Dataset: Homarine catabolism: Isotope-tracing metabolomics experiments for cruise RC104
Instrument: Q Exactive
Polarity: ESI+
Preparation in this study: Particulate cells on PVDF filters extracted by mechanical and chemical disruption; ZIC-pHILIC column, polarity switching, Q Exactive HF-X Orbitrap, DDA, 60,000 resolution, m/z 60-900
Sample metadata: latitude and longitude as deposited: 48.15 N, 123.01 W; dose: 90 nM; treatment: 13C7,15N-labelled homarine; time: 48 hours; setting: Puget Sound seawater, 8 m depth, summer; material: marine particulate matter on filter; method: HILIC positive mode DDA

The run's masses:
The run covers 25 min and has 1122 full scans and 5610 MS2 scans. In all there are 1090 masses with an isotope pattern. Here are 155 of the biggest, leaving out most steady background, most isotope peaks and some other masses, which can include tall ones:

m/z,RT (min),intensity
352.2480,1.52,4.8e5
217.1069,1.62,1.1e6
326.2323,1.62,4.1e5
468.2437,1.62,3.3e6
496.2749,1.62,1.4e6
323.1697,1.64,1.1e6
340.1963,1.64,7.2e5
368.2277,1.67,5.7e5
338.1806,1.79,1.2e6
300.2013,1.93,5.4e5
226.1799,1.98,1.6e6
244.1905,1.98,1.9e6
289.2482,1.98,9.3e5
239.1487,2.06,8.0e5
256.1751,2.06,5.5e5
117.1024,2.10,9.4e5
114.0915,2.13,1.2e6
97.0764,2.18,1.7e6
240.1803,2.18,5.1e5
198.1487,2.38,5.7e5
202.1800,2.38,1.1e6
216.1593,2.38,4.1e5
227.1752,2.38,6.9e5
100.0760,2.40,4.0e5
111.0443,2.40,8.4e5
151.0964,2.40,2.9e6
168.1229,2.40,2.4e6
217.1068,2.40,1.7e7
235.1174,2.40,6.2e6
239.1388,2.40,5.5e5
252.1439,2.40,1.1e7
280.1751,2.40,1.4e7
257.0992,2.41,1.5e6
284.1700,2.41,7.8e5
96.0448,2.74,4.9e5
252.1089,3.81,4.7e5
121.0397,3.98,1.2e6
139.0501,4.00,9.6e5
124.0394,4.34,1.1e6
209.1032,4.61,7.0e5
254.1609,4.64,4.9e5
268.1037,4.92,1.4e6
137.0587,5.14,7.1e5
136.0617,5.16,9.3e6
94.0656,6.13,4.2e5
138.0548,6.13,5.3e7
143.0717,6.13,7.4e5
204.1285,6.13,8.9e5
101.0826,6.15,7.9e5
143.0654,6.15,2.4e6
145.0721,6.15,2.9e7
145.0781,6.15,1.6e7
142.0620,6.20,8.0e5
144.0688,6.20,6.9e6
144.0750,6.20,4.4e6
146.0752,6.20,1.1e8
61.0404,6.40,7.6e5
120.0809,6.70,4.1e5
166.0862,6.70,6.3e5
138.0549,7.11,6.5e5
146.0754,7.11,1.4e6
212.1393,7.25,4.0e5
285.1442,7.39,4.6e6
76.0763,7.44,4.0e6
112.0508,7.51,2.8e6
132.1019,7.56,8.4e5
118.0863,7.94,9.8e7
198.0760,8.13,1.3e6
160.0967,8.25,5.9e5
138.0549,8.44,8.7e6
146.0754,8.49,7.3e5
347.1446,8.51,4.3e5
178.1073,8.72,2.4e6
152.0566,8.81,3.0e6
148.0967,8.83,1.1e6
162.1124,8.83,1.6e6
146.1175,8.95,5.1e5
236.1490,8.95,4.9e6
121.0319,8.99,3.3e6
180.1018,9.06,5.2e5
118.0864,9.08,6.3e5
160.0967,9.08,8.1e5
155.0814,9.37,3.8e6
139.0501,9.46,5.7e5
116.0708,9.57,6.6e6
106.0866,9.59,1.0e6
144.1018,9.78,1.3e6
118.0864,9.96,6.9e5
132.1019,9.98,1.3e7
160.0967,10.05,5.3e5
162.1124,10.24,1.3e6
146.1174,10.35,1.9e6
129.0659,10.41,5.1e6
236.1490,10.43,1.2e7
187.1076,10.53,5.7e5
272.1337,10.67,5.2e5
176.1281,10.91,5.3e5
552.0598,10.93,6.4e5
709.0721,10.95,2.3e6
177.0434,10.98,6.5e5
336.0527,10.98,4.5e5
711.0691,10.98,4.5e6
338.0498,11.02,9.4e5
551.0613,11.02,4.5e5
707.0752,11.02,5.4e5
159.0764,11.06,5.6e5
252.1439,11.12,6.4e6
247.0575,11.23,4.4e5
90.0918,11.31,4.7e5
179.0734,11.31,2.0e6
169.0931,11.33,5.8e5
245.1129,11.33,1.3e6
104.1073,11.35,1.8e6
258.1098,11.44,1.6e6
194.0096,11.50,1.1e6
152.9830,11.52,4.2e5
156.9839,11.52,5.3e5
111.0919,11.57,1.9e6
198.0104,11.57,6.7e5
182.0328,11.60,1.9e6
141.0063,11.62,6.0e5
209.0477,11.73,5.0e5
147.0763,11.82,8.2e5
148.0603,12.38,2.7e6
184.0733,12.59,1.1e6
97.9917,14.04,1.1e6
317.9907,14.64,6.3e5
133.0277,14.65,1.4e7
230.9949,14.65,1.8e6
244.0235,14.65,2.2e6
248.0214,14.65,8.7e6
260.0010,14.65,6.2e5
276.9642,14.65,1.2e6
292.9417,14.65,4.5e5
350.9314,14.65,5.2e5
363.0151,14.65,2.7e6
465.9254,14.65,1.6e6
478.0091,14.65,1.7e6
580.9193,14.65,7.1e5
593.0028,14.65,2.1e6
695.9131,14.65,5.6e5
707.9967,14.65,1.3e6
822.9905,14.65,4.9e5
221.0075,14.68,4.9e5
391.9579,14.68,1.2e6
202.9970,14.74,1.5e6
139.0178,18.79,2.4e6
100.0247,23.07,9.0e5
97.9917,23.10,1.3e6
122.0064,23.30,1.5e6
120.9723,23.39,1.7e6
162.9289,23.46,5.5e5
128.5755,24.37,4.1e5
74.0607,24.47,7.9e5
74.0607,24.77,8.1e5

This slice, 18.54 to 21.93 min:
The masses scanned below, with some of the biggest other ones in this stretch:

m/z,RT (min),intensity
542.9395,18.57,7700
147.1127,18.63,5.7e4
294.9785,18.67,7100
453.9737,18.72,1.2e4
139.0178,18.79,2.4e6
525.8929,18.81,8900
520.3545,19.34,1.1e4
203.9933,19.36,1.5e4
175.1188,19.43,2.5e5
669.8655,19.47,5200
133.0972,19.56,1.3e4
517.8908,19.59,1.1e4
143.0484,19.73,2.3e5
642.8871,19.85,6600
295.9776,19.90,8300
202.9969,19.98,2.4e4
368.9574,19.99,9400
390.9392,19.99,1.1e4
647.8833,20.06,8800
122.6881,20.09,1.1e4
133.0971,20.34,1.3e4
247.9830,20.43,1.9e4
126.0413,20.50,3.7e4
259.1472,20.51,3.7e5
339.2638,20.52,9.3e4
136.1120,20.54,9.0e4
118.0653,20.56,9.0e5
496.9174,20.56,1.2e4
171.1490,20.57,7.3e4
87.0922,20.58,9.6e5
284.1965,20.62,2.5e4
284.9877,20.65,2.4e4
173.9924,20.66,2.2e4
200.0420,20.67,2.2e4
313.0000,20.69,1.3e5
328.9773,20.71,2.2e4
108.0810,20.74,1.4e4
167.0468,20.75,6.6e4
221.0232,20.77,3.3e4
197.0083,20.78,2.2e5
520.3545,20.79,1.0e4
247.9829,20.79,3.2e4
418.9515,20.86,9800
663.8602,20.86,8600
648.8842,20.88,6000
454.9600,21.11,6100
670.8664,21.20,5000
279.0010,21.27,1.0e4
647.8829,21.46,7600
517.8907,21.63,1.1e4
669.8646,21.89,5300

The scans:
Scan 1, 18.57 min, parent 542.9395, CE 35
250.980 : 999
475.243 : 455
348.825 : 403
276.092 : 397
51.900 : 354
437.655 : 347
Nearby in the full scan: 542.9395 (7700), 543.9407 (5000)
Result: Reads as inorganic or metal-containing ion.

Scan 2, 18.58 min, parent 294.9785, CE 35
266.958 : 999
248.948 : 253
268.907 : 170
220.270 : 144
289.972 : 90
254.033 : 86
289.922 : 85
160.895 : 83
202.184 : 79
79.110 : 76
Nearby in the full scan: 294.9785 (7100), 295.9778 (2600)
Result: Reads as inorganic or metal-containing ion.

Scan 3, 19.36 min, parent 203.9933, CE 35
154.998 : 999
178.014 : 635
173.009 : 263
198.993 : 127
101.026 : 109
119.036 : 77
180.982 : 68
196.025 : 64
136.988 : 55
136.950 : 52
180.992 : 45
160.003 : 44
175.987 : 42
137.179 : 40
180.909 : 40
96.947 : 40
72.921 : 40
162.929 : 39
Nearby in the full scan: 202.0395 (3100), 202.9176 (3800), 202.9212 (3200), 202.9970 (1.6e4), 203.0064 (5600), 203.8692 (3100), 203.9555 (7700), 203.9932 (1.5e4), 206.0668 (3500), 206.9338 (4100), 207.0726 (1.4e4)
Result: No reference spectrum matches. Formula: undetermined.

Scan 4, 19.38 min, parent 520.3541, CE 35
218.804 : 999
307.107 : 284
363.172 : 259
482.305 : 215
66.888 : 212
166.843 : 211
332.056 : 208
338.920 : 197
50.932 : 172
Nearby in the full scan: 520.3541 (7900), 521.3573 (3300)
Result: Ion formula probably C30H51NO4P+. This scan alone may not settle the call. Much of the strong signal is not assigned to this ion.

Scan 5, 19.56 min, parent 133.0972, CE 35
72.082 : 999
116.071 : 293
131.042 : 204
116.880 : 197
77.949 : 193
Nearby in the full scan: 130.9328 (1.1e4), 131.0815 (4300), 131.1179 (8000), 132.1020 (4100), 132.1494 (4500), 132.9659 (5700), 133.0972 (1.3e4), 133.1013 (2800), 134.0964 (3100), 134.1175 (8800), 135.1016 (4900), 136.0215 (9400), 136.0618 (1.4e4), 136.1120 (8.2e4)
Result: Assigned ions: 116.071 C5H10NO2+, 72.082 C4H10N+. Likely formula C5H12N2O2 ([M+H]+, ion C5H13N2O2+).

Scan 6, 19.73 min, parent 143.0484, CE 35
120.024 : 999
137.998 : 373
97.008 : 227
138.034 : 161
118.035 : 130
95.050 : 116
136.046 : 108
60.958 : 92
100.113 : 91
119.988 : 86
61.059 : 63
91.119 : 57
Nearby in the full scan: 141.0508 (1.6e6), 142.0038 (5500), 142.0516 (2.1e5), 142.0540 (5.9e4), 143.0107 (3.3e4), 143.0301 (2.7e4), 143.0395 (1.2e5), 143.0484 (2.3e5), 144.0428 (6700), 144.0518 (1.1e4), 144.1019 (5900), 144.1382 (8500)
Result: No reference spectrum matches. Formula: undetermined. Precursor loses C2H6O to 97.008. Small ions: 95.050 C6H7O+.

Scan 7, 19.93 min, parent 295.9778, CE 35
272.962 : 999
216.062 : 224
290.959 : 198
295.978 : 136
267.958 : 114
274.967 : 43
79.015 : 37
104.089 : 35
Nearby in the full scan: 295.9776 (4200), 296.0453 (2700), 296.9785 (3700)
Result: Reads as inorganic or metal-containing ion.

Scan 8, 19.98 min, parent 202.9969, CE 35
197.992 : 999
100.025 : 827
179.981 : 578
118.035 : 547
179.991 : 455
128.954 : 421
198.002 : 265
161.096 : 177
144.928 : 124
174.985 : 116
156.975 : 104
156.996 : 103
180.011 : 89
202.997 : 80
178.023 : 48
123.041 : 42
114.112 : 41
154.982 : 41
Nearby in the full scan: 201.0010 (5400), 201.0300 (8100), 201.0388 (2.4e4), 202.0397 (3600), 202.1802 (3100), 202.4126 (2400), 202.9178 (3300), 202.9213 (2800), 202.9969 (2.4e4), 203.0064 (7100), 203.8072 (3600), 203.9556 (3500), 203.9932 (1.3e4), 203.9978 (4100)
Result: Reads as magnesium adduct ion (MgC4H7N2O4S+).

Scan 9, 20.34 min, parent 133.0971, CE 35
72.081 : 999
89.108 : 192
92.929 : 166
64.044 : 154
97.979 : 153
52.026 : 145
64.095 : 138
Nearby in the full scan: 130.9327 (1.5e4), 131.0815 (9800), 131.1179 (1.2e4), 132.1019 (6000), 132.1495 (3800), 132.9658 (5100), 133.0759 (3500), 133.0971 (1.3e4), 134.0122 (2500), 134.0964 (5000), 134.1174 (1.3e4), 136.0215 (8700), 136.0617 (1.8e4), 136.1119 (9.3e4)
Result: Assigned ions: 89.108 C4H13N2+, 72.081 C4H10N+. Likely formula C5H12N2O2 ([M+H]+, ion C5H13N2O2+).

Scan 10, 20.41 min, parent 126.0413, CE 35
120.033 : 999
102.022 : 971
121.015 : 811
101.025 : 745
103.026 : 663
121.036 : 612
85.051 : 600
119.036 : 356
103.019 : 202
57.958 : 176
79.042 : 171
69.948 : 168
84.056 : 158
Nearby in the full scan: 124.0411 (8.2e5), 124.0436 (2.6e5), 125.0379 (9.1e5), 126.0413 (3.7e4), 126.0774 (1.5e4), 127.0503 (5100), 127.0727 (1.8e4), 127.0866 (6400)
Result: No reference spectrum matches. Formula: undetermined.

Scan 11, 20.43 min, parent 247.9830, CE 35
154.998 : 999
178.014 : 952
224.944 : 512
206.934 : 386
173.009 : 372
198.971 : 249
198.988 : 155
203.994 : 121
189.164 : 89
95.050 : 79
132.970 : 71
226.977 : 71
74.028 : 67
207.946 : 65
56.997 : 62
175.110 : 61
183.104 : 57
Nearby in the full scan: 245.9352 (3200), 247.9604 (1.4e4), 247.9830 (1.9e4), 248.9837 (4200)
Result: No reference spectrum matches. Formula: undetermined. Precursor loses CO2 to 203.994. Small ions: 173.009 C6H5O6+.

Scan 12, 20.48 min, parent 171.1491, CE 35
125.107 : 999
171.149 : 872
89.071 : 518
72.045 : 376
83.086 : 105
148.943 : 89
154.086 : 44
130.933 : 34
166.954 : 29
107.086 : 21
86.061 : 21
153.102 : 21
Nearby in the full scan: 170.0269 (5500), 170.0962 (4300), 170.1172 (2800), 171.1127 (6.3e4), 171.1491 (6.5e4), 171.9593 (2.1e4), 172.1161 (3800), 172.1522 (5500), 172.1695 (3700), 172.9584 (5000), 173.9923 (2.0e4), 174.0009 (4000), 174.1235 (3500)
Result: Likely formula C9H18N2O ([M+H]+, ion C9H19N2O+). This scan alone may not settle the call. The spectrum may be mixed.
Structure candidates for C9H18N2O [M+H]+, most likely first: 0.14 3-Cyclohexyl-1,1-dimethylurea, CN(C)C(=O)NC1CCCCC1; 0.86 something else

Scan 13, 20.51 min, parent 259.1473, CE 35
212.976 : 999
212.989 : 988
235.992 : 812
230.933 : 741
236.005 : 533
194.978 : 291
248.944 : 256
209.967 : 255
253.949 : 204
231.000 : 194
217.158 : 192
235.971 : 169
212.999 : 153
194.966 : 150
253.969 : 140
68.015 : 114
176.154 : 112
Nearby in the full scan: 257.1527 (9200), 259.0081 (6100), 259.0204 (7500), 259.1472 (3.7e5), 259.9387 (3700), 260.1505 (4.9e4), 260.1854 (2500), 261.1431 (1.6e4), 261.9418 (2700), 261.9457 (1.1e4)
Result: Reads as inorganic or metal-containing ion. This scan alone may not settle the call.

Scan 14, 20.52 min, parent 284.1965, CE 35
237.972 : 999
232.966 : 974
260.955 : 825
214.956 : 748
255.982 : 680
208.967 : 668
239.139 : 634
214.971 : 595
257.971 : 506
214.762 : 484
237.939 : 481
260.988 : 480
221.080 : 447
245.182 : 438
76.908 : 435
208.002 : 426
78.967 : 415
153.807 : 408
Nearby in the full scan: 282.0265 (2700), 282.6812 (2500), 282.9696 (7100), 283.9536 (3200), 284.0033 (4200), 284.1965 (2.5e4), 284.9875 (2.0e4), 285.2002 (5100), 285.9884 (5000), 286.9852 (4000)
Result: Reads as inorganic or metal-containing ion. This scan alone may not settle the call.

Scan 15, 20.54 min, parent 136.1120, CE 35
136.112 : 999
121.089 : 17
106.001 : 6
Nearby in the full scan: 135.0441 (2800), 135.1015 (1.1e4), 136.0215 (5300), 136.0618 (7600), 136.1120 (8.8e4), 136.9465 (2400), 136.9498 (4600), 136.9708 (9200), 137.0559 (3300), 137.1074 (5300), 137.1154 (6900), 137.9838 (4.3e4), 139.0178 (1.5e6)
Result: The ion is C9H14N+. This scan alone may not settle the call.

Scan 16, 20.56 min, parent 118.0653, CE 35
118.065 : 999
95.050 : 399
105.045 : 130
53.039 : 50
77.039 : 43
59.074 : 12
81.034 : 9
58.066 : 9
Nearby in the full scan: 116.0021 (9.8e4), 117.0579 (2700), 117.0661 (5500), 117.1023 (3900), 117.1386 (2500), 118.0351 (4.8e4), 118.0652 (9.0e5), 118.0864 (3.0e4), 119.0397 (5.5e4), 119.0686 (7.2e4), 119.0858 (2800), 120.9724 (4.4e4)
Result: Fragments: 77.039 C6H5+, 53.039 C4H5+. Ion formula probably C8H8N+.

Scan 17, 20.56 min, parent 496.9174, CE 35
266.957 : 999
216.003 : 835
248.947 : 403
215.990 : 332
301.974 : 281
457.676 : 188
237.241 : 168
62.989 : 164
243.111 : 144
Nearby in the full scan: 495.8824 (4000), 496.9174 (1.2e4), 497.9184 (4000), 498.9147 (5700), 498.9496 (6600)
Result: Reads as inorganic or metal-containing ion. This scan alone may not settle the call.

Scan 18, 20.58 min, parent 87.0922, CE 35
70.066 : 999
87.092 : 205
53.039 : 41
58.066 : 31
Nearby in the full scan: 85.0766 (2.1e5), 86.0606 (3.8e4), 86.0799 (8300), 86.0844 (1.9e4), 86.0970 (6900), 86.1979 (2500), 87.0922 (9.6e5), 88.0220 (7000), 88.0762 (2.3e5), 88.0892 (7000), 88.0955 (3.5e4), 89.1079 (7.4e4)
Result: Likely formula C4H10N2 ([M+H]+, ion C4H11N2+).

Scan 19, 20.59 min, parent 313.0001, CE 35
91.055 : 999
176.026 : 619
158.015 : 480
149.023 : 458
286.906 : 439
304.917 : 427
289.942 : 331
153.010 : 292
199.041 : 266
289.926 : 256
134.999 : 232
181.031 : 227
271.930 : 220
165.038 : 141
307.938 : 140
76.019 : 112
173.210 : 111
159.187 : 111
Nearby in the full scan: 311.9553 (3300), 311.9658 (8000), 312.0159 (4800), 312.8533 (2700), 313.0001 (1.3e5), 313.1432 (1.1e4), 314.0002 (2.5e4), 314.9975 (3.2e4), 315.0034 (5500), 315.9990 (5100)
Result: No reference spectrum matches. Formula: undetermined. Small ions: 149.023 C8H5O3+, 91.055 C7H7+. Possible markers: 149.023 (phthalate), 91.055 (benzyl or tropylium).

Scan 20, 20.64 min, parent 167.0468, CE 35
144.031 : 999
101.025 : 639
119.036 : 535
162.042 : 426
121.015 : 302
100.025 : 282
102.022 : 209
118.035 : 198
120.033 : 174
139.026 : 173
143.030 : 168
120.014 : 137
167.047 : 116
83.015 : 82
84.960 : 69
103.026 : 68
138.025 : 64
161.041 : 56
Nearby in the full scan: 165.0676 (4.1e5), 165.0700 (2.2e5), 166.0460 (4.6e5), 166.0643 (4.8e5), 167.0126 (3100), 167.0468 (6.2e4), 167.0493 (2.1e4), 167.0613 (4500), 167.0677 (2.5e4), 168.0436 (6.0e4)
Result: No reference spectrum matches. Formula: undetermined.

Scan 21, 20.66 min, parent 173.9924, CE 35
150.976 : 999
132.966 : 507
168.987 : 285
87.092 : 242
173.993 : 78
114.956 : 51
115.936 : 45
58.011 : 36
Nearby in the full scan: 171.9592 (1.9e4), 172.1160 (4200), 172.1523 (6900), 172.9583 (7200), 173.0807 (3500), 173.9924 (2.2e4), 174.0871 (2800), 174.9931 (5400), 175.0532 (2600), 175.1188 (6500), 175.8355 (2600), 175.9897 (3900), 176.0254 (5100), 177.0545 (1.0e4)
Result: Reads as inorganic or metal-containing ion.

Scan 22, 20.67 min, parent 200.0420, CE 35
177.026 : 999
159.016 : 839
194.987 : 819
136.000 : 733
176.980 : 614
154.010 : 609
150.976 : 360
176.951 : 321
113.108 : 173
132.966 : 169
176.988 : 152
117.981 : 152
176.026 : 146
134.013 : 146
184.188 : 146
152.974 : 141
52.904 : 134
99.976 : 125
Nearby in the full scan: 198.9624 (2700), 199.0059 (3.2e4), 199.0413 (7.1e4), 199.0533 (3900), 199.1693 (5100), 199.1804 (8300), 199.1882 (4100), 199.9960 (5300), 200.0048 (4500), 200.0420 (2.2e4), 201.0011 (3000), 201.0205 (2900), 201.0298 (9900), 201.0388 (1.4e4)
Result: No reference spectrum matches. Formula: undetermined.

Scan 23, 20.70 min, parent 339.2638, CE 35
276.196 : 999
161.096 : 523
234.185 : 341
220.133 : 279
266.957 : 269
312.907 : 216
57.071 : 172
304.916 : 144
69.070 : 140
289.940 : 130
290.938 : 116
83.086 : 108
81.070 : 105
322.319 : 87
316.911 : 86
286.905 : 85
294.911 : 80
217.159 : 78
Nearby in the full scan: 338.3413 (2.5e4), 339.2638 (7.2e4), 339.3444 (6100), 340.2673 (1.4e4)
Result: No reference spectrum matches. Formula: undetermined. Small ions: 83.086 C6H11+, 81.070 C6H9+, 69.070 C5H9+.

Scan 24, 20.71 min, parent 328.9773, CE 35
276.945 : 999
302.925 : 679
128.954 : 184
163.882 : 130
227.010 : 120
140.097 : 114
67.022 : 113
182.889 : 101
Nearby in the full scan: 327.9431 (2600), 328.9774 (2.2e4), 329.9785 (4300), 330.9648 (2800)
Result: Reads as inorganic or metal-containing ion.

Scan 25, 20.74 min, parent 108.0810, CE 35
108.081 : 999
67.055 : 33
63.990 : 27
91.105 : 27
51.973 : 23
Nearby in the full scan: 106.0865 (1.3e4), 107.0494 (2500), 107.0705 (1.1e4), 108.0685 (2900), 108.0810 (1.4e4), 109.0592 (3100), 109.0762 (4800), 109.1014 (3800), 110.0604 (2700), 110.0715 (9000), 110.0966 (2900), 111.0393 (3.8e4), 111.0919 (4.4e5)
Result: Ion formula probably C7H10N+.

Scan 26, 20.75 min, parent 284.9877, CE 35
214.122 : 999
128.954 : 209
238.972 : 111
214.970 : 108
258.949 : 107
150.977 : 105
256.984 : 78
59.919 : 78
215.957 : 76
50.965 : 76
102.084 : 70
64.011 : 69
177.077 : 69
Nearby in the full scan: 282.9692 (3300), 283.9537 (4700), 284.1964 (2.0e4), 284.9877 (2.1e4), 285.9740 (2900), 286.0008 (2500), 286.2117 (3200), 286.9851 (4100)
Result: Reads as inorganic or metal-containing ion.

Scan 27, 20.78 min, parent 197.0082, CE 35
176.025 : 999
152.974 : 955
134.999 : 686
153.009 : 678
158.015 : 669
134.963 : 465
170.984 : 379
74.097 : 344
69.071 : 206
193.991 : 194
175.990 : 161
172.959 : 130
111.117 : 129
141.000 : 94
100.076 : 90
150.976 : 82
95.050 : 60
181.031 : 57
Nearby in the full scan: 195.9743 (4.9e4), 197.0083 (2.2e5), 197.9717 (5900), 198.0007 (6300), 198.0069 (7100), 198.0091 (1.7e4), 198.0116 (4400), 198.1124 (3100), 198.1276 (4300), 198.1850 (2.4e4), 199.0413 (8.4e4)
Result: Reads as inorganic or metal-containing ion. This scan alone may not settle the call.

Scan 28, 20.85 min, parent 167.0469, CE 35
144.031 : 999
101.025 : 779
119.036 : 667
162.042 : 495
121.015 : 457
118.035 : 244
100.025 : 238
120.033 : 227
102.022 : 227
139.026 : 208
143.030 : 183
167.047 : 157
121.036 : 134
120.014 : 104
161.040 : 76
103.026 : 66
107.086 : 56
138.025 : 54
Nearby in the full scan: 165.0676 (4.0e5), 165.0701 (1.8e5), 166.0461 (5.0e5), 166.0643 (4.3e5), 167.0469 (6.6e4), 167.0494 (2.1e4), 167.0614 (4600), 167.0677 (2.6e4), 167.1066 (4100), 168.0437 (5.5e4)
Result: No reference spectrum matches. Formula: undetermined.

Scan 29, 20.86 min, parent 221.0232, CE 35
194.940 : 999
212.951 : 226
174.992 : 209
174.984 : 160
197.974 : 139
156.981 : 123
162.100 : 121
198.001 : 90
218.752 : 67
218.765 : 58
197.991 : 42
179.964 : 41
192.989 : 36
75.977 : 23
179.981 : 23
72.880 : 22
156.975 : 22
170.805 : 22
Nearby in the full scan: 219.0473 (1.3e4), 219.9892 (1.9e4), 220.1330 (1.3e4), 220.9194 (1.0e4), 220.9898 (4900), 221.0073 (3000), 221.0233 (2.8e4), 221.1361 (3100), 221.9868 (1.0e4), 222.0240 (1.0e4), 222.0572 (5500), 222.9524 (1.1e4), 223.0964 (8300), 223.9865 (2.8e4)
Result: Reads as inorganic or metal-containing ion.

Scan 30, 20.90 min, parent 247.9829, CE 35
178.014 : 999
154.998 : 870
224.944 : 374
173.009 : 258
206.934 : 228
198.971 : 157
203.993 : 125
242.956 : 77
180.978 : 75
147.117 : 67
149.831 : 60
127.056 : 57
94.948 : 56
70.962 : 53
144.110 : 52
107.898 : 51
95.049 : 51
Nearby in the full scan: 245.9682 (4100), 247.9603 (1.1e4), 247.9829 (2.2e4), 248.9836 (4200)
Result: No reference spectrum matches. Formula: undetermined. Precursor loses CO2 to 203.993. Small ions: 173.009 C6H5O6+.

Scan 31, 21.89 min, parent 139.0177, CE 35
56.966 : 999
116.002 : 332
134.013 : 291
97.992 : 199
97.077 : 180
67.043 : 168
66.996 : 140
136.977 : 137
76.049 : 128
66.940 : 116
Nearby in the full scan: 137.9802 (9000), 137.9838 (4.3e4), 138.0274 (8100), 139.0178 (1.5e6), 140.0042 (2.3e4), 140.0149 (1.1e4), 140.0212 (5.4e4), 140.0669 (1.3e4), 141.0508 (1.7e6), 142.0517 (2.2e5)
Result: Reads as calcium adduct ion (CaC4H7N2O+).

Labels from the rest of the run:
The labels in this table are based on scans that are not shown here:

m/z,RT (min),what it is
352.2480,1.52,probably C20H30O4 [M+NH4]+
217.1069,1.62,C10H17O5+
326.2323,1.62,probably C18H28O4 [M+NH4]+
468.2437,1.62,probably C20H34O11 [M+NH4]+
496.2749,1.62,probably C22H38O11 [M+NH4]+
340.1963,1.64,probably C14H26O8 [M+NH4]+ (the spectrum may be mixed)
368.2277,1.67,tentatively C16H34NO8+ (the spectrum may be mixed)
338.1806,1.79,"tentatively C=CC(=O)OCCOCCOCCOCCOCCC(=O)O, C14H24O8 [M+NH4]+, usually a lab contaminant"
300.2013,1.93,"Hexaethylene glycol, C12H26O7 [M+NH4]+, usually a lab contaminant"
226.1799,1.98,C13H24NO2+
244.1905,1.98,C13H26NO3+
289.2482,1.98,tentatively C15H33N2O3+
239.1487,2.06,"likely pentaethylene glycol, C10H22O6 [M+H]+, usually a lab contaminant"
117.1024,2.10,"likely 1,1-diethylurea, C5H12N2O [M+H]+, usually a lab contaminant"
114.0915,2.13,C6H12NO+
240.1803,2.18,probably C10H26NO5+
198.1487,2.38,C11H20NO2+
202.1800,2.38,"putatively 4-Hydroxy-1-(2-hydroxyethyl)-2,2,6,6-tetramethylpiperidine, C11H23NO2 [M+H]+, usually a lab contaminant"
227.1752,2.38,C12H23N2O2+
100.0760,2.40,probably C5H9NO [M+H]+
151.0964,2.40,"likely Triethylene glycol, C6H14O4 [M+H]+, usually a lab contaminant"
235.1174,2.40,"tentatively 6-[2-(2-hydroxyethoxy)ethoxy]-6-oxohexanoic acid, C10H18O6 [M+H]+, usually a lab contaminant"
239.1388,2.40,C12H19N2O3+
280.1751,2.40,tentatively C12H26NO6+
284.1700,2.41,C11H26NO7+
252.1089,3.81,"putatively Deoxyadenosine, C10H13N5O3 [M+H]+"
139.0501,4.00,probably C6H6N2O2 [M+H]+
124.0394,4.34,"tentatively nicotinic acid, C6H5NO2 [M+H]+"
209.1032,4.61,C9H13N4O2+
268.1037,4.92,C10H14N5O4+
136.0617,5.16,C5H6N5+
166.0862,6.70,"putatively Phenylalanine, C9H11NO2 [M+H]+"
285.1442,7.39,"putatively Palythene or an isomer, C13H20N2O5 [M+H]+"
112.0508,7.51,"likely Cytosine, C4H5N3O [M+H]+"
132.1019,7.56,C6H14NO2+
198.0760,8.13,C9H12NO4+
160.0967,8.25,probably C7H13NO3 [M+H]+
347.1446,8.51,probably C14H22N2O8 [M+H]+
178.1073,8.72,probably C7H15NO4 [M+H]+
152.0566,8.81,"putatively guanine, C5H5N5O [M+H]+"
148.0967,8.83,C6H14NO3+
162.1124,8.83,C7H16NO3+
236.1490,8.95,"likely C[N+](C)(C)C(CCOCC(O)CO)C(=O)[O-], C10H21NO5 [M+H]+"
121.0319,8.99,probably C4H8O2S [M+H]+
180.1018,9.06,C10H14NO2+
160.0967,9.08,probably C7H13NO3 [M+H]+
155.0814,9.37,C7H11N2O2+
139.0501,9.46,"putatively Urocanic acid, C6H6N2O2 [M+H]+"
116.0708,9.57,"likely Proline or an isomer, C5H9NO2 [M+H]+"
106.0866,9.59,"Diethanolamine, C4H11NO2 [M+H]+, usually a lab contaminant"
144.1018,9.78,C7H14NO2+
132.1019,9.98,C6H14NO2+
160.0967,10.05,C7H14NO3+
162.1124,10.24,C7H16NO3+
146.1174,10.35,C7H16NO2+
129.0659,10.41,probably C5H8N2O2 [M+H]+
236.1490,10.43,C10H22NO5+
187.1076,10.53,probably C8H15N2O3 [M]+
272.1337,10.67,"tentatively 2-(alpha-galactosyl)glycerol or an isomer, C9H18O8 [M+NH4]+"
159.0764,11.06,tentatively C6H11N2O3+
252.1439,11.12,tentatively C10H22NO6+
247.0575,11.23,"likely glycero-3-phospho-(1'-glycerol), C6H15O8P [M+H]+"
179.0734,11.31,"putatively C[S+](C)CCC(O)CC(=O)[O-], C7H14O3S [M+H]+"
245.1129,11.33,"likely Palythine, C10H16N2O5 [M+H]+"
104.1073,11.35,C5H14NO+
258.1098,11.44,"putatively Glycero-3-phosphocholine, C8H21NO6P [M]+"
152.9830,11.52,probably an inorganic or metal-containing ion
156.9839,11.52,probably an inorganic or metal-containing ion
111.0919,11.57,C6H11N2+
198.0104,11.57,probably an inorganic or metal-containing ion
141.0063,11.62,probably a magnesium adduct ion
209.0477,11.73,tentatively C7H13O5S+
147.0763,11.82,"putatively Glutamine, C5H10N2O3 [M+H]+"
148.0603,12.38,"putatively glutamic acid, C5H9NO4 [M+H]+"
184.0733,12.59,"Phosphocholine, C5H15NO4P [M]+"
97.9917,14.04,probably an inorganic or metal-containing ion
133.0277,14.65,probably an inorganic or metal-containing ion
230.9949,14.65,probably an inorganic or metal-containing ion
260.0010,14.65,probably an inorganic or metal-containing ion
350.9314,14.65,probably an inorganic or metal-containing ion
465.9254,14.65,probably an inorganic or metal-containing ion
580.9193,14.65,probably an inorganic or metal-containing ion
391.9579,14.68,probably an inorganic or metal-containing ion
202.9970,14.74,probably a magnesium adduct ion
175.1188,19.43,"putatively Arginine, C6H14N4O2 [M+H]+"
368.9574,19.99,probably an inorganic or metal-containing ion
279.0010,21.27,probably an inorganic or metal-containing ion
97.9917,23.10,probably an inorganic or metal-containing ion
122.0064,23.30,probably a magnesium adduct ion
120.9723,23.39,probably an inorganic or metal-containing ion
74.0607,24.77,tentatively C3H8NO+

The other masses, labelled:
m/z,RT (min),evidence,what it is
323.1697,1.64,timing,probably [M+H]+ of the molecule that gives 340.1963 (C14H26O8)
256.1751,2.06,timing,"probably [M+NH4]+ of the molecule that gives 239.1487 (likely pentaethylene glycol), usually a lab contaminant"
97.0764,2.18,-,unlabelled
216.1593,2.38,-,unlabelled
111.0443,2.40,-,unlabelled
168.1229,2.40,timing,"probably [M+NH4]+ of the molecule that gives 151.0964 (likely Triethylene glycol), usually a lab contaminant"
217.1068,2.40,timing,"probably [M+H-H2O]+ of the molecule that gives 235.1174 (C10H18O6), usually a lab contaminant"
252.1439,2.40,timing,"probably [M+NH4]+ of the molecule that gives 235.1174 (C10H18O6), usually a lab contaminant"
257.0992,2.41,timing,"probably [M+Na]+ of the molecule that gives 235.1174 (C10H18O6), usually a lab contaminant"
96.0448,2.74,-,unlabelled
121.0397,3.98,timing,probably [M+H-H2O]+ of the molecule that gives 139.0501 (C6H6N2O2)
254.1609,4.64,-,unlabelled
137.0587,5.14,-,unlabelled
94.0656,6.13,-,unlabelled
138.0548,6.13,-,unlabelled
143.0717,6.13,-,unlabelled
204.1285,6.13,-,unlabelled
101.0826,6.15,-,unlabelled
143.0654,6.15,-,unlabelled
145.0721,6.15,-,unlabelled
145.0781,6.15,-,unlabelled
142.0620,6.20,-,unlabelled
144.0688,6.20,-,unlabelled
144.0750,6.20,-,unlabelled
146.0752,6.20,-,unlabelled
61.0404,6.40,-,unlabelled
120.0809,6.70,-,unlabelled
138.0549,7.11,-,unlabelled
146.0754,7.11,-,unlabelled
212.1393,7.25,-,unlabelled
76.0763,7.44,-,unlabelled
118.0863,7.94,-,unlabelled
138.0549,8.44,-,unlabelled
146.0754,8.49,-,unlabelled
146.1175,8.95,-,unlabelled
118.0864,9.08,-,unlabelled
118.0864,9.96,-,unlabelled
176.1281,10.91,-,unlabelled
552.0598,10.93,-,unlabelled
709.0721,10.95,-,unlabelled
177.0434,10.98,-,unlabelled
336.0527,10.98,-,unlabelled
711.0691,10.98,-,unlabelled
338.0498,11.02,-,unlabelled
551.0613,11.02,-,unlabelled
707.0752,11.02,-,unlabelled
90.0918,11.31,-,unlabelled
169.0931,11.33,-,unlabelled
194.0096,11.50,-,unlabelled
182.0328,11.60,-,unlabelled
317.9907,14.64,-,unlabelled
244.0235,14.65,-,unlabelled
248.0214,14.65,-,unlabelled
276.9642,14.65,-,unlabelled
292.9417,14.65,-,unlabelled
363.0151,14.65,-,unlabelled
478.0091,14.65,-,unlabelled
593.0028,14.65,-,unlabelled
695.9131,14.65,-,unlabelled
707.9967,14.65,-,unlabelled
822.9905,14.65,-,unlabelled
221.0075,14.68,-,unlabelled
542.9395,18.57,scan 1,probably an inorganic or metal-containing ion
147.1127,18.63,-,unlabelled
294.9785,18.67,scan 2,probably an inorganic or metal-containing ion
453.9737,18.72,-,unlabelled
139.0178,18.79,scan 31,probably a calcium adduct ion
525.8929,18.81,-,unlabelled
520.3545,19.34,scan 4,tentatively C30H51NO4P+ (the spectrum may be mixed)
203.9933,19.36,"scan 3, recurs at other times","unlabelled (perhaps background, or a peak's tail)"
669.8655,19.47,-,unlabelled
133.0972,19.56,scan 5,probably C5H12N2O2 [M+H]+
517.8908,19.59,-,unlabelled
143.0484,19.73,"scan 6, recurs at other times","unlabelled (perhaps background, or a peak's tail)"
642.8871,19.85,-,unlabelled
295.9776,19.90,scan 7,probably an inorganic or metal-containing ion
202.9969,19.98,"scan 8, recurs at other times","probably a magnesium adduct ion (perhaps background, or a peak's tail)"
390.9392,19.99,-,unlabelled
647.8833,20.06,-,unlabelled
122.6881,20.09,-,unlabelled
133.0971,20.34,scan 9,probably C5H12N2O2 [M+H]+
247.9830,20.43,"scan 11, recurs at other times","unlabelled (perhaps background, or a peak's tail)"
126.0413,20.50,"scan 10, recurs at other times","unlabelled (perhaps background, or a peak's tail)"
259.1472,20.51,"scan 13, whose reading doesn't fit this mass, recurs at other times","unlabelled (perhaps background, or a peak's tail)"
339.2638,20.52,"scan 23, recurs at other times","unlabelled (perhaps background, or a peak's tail)"
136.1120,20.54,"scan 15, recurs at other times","probably C9H14N+ (perhaps background, or a peak's tail)"
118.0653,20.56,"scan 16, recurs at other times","tentatively C8H8N+ (perhaps background, or a peak's tail)"
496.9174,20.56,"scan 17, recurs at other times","probably an inorganic or metal-containing ion (perhaps background, or a peak's tail)"
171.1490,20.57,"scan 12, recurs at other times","probably C9H18N2O [M+H]+ (the spectrum may be mixed) (perhaps background, or a peak's tail)"
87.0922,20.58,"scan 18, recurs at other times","probably C4H10N2 [M+H]+ (perhaps background, or a peak's tail)"
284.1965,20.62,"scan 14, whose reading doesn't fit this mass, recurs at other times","unlabelled (perhaps background, or a peak's tail)"
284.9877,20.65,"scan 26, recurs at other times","probably an inorganic or metal-containing ion (perhaps background, or a peak's tail)"
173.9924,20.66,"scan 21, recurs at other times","probably an inorganic or metal-containing ion (perhaps background, or a peak's tail)"
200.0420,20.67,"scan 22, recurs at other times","unlabelled (perhaps background, or a peak's tail)"
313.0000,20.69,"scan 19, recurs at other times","unlabelled (perhaps background, or a peak's tail)"
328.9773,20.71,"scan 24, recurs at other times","probably an inorganic or metal-containing ion (perhaps background, or a peak's tail)"
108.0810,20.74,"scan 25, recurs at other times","tentatively C7H10N+ (perhaps background, or a peak's tail)"
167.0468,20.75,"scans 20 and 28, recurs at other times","unlabelled (perhaps background, or a peak's tail)"
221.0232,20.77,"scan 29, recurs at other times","probably an inorganic or metal-containing ion (perhaps background, or a peak's tail)"
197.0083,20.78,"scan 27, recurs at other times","probably an inorganic or metal-containing ion (perhaps background, or a peak's tail)"
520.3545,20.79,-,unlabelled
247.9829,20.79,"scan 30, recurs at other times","unlabelled (perhaps background, or a peak's tail)"
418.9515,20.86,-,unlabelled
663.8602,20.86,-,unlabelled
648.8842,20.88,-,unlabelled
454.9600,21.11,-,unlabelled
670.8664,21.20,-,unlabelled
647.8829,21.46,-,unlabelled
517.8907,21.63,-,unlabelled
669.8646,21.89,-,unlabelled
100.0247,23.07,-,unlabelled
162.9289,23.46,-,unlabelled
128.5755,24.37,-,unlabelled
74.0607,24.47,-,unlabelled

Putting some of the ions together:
- At 1.64 min, 2 masses probably come from one molecule, C14H26O8: 340.1963 [M+NH4]+ and 323.1697 [M+H]+.
- At 2.06 min, 2 masses probably come from one molecule, likely pentaethylene glycol (C10H22O6), usually a lab contaminant: 239.1487 [M+H]+ and 256.1751 [M+NH4]+.
- At 2.40 min, 2 masses probably come from one molecule, likely Triethylene glycol (C6H14O4), usually a lab contaminant: 151.0964 [M+H]+ and 168.1229 [M+NH4]+.
- At 2.40 min, 4 masses probably come from one molecule, tentatively 6-[2-(2-hydroxyethoxy)ethoxy]-6-oxohexanoic acid (C10H18O6), usually a lab contaminant: 235.1174 [M+H]+, 257.0992 [M+Na]+, 252.1439 [M+NH4]+ and 217.1068 [M+H-H2O]+.
- At 4.00 min, 2 masses probably come from one molecule, C6H6N2O2: 139.0501 [M+H]+ and 121.0397 [M+H-H2O]+.